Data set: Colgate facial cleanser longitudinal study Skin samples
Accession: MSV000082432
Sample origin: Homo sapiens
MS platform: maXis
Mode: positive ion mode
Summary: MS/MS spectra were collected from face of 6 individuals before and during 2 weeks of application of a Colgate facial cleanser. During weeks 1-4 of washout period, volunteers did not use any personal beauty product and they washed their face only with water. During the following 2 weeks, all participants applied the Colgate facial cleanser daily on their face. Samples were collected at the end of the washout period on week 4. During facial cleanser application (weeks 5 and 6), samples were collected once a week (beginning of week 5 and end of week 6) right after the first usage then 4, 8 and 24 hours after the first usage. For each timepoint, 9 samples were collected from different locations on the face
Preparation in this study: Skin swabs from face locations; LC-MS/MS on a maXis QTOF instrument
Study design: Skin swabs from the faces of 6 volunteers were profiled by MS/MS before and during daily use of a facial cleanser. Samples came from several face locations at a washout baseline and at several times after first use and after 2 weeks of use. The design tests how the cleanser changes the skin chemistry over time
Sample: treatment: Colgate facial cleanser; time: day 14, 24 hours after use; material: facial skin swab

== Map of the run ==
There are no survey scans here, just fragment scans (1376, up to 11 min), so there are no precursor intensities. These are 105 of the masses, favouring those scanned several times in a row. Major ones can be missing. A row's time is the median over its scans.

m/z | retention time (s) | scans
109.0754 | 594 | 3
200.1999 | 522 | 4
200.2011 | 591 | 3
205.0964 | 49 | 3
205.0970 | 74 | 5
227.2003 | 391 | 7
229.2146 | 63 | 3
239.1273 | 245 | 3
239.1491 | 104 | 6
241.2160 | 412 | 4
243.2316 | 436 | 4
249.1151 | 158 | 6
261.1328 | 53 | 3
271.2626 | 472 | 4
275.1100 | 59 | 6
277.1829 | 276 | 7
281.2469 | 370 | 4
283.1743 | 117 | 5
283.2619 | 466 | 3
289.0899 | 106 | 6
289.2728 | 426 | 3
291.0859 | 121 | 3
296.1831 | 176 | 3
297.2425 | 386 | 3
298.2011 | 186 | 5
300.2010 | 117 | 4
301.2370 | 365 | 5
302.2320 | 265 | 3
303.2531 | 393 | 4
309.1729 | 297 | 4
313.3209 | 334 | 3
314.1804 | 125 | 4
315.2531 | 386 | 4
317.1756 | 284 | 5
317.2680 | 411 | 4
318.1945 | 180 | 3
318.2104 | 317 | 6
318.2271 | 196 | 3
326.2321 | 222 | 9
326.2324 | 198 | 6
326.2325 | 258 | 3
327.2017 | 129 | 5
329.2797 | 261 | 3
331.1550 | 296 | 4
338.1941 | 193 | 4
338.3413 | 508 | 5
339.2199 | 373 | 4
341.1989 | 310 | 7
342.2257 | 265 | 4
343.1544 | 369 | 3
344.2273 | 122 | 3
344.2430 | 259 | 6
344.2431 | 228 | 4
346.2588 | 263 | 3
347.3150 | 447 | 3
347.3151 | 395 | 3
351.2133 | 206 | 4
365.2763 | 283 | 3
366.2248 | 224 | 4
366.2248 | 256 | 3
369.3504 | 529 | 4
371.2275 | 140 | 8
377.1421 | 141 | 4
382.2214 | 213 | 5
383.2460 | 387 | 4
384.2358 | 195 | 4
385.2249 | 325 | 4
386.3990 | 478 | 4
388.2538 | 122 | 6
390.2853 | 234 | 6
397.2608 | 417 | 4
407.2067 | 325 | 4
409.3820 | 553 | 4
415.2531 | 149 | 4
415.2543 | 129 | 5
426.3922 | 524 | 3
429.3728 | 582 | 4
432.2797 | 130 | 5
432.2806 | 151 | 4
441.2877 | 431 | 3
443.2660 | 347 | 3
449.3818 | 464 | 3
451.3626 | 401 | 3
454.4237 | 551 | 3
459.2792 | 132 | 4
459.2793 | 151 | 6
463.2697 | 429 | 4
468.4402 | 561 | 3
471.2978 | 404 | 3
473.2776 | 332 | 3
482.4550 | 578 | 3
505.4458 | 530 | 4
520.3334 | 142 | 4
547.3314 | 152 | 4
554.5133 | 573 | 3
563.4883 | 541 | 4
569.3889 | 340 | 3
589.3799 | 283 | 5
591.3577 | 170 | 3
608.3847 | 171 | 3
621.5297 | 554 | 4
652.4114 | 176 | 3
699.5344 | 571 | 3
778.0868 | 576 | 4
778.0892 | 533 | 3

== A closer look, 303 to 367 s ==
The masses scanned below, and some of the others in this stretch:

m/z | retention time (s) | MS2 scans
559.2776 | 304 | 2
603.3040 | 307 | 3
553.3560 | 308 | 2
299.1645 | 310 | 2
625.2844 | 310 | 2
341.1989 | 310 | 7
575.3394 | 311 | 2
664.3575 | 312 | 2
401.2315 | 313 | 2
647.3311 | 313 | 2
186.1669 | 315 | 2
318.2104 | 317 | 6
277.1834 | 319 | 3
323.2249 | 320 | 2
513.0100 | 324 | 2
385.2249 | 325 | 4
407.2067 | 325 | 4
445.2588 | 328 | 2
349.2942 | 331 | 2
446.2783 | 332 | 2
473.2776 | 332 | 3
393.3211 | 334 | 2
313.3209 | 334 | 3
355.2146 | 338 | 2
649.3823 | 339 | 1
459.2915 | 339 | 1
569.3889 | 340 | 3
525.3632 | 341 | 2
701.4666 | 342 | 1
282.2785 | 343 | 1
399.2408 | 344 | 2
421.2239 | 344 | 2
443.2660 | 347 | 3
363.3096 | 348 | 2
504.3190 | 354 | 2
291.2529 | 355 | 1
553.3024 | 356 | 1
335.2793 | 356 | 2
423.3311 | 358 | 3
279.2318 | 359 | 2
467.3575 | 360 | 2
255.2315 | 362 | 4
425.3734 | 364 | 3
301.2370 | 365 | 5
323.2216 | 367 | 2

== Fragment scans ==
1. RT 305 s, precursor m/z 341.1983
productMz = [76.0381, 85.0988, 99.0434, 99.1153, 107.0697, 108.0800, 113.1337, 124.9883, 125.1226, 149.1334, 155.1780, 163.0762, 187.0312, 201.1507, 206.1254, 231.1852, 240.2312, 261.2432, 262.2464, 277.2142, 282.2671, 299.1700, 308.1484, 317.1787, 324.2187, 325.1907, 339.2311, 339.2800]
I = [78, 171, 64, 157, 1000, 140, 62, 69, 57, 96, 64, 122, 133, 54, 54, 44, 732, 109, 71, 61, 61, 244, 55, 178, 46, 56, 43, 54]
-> Composition C15H33O6S+; not identified further. This scan alone may not settle the call.

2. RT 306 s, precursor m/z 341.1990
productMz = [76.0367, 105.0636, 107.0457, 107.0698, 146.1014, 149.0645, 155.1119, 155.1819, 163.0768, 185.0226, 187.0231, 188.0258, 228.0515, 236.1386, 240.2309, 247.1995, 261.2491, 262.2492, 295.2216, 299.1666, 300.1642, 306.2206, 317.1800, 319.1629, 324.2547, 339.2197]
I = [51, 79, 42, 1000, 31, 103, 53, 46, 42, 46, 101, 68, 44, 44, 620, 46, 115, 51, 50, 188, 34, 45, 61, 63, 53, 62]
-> [M+H]+ of C15H32O6S; a weak lead is 2-(2-undecoxyethoxy)ethyl hydrogen sulfate, CCCCCCCCCCCOCCOCCOS(=O)(=O)O or something close to it. This scan alone may not settle the call.
Assigned peaks:
  163.0768 = C10H11O2+
  149.0645 = C6H13O2S+ (C9H20O4 lost)
  107.0698 = C4H11O3+

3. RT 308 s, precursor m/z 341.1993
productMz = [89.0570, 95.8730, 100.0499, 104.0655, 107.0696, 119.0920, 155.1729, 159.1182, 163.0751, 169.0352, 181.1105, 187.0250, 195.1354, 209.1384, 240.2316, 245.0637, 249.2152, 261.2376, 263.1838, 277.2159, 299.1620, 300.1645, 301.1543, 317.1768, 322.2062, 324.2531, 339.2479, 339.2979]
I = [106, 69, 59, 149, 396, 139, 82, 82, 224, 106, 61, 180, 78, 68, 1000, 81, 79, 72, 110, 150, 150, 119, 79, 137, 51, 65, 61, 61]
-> Ion formula probably C15H33O6S+. This scan alone may not settle the call.

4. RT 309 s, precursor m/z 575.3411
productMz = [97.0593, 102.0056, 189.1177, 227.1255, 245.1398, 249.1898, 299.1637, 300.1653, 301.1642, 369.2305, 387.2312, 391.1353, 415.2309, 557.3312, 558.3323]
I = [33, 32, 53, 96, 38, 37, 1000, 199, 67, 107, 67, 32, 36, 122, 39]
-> Composition C29H51O11+; not identified further. This scan alone may not settle the call.
Assigned peaks:
  557.3312 = C29H49O10+ (H2O lost)
  369.2305 = C20H33O6+
  301.1642 = C15H25O6+
  299.1637 = C19H23O3+

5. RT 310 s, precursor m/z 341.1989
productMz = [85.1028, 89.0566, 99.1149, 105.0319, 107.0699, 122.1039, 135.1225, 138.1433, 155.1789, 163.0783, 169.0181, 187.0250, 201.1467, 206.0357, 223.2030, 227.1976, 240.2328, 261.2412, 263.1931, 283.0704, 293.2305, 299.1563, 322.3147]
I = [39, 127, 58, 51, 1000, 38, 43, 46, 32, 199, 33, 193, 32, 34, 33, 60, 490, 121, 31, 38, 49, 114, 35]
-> [M+H]+ of C15H32O6S; a weak lead is 2-(2-undecoxyethoxy)ethyl hydrogen sulfate, CCCCCCCCCCCOCCOCCOS(=O)(=O)O or something close to it.
Assigned peaks:
  293.2305 = C15H33O5+ (OS lost)
  261.2412 = C15H33O3+ (SO3 lost)
  163.0783 = C7H15O2S+ (C8H18O4 lost)
  107.0699 = C4H11O3+

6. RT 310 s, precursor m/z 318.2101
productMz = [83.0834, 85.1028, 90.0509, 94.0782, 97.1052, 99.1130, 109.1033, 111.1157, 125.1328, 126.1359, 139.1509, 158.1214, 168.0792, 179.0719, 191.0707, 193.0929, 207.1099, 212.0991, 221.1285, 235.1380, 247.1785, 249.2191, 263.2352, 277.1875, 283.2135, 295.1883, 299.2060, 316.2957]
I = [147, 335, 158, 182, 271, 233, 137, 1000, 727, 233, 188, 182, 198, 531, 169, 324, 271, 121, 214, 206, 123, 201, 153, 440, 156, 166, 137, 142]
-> Composition C16H32NO3S+; not identified further. This scan alone may not settle the call. Much of the strong signal is not assigned to this ion.

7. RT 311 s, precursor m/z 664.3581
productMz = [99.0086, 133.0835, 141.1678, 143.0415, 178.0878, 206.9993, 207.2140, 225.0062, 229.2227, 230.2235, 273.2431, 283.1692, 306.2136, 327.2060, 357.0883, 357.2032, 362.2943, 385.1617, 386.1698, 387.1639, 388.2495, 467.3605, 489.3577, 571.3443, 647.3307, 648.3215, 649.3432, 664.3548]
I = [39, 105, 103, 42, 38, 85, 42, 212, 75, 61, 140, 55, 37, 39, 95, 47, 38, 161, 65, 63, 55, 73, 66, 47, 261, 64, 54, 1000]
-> Neutral losses: NH3 to 647.3307. Low-mass fragments fit 99.0086 C4H3O3+. No confident formula. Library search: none.

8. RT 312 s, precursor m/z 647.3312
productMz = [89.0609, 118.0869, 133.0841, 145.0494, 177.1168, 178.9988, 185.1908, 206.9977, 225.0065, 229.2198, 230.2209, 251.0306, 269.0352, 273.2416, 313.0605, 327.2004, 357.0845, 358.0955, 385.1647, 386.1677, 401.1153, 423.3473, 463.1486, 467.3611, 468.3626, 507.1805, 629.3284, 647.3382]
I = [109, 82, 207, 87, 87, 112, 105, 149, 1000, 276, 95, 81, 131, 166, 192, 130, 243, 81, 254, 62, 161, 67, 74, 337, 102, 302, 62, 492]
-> Low-mass fragments fit 118.0869 C5H12NO2+, 89.0609 C4H9O2+. No confident formula. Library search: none.

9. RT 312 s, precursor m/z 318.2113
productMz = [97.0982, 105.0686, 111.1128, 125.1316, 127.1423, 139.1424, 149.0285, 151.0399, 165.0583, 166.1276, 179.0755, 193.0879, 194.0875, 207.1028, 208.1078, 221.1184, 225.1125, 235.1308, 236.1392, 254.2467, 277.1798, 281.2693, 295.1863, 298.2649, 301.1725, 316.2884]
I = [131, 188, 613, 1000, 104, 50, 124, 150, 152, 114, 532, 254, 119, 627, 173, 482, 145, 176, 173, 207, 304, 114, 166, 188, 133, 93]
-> Ion formula probably C16H32NO3S+. This scan alone may not settle the call. Much of the strong signal is not assigned to this ion.

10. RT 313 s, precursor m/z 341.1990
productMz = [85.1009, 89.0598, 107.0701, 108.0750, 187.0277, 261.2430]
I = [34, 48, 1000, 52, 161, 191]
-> [M+H]+ of C15H32O6S; a weak lead is 2-(2-undecoxyethoxy)ethyl hydrogen sulfate, CCCCCCCCCCCOCCOCCOS(=O)(=O)O or something close to it.
Assigned peaks:
  261.2430 = C15H33O3+ (SO3 lost)
  187.0277 = C4H11O6S+ (C11H22 lost)
  107.0701 = C4H11O3+
  89.0598 = C4H9O2+

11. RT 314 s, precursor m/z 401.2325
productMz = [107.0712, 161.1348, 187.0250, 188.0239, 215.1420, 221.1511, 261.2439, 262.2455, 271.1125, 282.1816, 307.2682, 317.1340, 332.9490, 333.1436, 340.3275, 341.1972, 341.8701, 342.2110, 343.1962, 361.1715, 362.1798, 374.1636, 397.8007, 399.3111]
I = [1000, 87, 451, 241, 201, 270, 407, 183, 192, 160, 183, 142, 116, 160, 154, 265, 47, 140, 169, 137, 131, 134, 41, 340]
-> Ion formula probably C24H33O5+. This scan alone may not settle the call. Much of the strong signal is not assigned to this ion.

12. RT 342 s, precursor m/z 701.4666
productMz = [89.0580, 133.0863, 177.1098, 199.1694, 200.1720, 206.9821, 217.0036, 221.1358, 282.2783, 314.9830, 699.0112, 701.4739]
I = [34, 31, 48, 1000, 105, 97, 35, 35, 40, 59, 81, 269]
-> Ion formula probably C34H69O14+.
Assigned peaks:
  701.4739 = precursor
  199.1694 = C12H23O2+
Candidates for C34H68O14 [M+H]+, with the chance of each:
  0.32 CCCCCCCCCC(=O)OCCOCCOCCOCCOCCOCCOCCOCCOCCOCCOCCOCCO
  0.68 something else

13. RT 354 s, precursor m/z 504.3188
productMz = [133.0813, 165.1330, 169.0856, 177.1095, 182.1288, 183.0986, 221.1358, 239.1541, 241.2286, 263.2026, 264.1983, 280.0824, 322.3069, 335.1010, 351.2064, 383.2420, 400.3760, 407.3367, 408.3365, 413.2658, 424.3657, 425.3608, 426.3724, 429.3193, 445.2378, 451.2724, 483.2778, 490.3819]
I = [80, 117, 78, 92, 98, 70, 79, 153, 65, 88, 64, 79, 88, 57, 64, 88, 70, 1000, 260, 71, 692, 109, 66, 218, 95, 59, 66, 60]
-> Ion formula probably C22H50NO9S+. This scan alone may not settle the call.

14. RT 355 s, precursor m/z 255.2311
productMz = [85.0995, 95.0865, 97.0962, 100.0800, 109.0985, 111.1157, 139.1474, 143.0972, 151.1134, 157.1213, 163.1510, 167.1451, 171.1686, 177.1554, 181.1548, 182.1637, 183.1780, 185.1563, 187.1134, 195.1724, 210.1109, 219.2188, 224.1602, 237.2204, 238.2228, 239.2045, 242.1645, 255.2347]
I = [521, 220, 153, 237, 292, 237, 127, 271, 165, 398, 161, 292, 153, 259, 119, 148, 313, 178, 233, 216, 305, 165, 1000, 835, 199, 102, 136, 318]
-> Ion formula probably C16H31O2+. Much of the strong signal is not assigned to this ion.

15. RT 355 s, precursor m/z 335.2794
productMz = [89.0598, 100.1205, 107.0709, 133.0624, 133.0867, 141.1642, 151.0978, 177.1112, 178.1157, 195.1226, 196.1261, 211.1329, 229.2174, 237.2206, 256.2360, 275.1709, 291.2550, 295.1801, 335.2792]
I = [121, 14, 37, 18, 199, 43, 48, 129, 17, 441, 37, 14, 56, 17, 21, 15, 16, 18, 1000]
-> [M+H]+ of C18H38O5; a weak lead is 2-[2-[2-(2-decoxyethoxy)ethoxy]ethoxy]ethanol, CCCCCCCCCCOCCOCCOCCOCCO or something close to it.
Assigned peaks:
  335.2792 = precursor
  229.2174 = C14H29O2+ (C4H10O3 lost)
  195.1226 = C8H19O5+ (C10H20 lost)
  151.0978 = C6H15O4+ (C12H24O lost)
  141.1642 = C10H21+ (C8H18O5 lost)
  107.0709 = C4H11O3+

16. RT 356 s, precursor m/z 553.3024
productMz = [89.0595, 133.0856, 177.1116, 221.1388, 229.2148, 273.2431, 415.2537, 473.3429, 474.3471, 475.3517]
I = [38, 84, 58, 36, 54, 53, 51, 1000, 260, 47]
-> [M+Na]+ of C24H50O10S; a weak lead is CCCCCCCCCCCCOCCOCCOCCOCCOCCOCCOS(=O)(=O)O or something close to it.
Assigned peaks:
  473.3429 = C24H50NaO7+ (SO3 lost)
  273.2431 = C16H33O3+
  229.2148 = C14H29O2+
  177.1116 = C8H17O4+
  133.0856 = C6H13O3+

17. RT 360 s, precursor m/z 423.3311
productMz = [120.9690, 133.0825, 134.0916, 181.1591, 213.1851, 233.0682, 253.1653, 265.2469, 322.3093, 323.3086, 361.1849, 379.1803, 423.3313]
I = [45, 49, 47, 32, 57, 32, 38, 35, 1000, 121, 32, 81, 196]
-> Ion formula probably C22H47O7+. This scan alone may not settle the call.

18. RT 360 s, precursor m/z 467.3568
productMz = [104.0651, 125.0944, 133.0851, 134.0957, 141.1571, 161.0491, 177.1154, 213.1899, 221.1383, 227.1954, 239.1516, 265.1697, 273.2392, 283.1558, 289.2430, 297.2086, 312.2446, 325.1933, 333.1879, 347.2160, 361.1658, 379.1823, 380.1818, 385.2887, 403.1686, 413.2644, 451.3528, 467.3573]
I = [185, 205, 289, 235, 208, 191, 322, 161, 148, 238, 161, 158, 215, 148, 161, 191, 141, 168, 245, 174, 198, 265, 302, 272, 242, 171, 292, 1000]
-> Ion formula probably C24H51O8+. This scan alone may not settle the call. Much of the strong signal is not assigned to this ion.

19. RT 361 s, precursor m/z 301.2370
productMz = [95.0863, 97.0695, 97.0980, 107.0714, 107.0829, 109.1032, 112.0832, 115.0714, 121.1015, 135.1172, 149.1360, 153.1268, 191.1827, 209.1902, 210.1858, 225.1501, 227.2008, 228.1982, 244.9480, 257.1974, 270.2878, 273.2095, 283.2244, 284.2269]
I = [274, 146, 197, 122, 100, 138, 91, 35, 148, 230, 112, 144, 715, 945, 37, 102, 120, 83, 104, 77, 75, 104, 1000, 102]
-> Composition C17H33O4+; not identified further. This scan alone may not settle the call.

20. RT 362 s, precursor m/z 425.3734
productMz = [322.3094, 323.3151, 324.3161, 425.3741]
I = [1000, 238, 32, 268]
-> [M+H]+ of C25H48N2O3; a weak lead is CCCCCCCCC=CCCCCCCCC(=O)NCCC[N+](C)(C)CC(=O)[O-] or something close to it.
Assigned peaks:
  425.3741 = precursor
  322.3094 = C21H40NO+ (C4H9NO2 lost)

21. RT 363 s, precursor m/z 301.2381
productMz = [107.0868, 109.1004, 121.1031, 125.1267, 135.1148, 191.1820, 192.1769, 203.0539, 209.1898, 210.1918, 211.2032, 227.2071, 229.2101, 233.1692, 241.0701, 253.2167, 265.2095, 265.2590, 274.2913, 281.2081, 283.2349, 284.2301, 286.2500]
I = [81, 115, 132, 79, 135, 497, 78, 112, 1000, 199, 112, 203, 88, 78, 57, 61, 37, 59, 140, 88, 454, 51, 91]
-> Composition C17H33O4+; not identified further. This scan alone may not settle the call. Much of the strong signal is not assigned to this ion.

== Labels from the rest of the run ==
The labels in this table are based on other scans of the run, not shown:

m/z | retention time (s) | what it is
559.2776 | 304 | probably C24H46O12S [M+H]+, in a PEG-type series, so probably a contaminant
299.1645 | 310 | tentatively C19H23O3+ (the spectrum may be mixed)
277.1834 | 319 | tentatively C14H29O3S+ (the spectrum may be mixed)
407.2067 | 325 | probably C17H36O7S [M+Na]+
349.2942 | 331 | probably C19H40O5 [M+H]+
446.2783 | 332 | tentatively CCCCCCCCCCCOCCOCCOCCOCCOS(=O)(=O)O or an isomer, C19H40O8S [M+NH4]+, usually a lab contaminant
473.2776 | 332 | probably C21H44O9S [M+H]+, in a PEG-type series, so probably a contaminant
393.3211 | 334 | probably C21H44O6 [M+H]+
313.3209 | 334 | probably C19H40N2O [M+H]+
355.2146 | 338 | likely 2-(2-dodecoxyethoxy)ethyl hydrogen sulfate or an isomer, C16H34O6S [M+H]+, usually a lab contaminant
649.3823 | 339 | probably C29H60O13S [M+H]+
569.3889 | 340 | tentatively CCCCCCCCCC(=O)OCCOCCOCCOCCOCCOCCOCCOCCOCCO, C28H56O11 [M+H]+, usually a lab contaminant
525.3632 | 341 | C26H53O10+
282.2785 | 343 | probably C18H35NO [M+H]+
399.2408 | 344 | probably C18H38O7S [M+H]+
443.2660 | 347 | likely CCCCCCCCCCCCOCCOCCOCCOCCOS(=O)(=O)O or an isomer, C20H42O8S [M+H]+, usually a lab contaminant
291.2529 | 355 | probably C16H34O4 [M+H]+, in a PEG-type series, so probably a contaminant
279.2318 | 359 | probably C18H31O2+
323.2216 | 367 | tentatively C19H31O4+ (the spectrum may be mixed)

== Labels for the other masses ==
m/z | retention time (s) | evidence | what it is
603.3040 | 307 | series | likely an ethoxylated polymer, one of a series with steps of C2H4O
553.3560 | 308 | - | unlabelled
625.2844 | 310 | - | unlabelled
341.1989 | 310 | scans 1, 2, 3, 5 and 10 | tentatively 2-(2-undecoxyethoxy)ethyl hydrogen sulfate or an isomer, C15H32O6S [M+H]+, usually a lab contaminant
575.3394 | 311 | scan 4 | probably C29H51O11+
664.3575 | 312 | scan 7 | unlabelled
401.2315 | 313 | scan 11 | tentatively C24H33O5+ (the spectrum may be mixed)
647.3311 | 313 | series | likely an ethoxylated polymer, one of a series with steps of C2H4O
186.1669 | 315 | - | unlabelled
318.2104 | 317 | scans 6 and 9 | probably C16H32NO3S+ (the spectrum may be mixed)
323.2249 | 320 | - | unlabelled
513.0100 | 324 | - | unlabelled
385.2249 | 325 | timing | probably [M+H]+ of the molecule that gives 407.2067 (C17H36O7S)
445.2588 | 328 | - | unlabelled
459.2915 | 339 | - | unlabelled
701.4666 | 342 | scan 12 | tentatively C34H69O14+
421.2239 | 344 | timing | probably [M+Na]+ of the molecule that gives 399.2408 (C18H38O7S)
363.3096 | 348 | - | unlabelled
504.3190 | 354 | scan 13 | tentatively C22H50NO9S+
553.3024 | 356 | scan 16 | tentatively CCCCCCCCCCCCOCCOCCOCCOCCOCCOCCOS(=O)(=O)O or an isomer, C24H50O10S [M+Na]+, usually a lab contaminant
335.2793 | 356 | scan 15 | tentatively 2-[2-[2-(2-decoxyethoxy)ethoxy]ethoxy]ethanol or an isomer, C18H38O5 [M+H]+, usually a lab contaminant
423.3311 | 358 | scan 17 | tentatively C22H47O7+, in a PEG-type series, so probably a contaminant
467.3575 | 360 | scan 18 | tentatively C24H51O8+ (the spectrum may be mixed), in a PEG-type series, so probably a contaminant
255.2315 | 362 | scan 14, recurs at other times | tentatively C16H31O2+ (the spectrum may be mixed) (perhaps background, or a peak's tail)
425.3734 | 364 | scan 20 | tentatively CCCCCCCCC=CCCCCCCCC(=O)NCCC[N+](C)(C)CC(=O)[O-] or an isomer, C25H48N2O3 [M+H]+, usually a lab contaminant
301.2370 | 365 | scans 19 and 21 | probably C17H33O4+

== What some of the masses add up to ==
- At 325 s, 2 masses probably come from one molecule, C17H36O7S: 407.2067 [M+Na]+ and 385.2249 [M+H]+.
- At 344 s, 2 masses probably come from one molecule, C18H38O7S: 399.2408 [M+H]+ and 421.2239 [M+Na]+.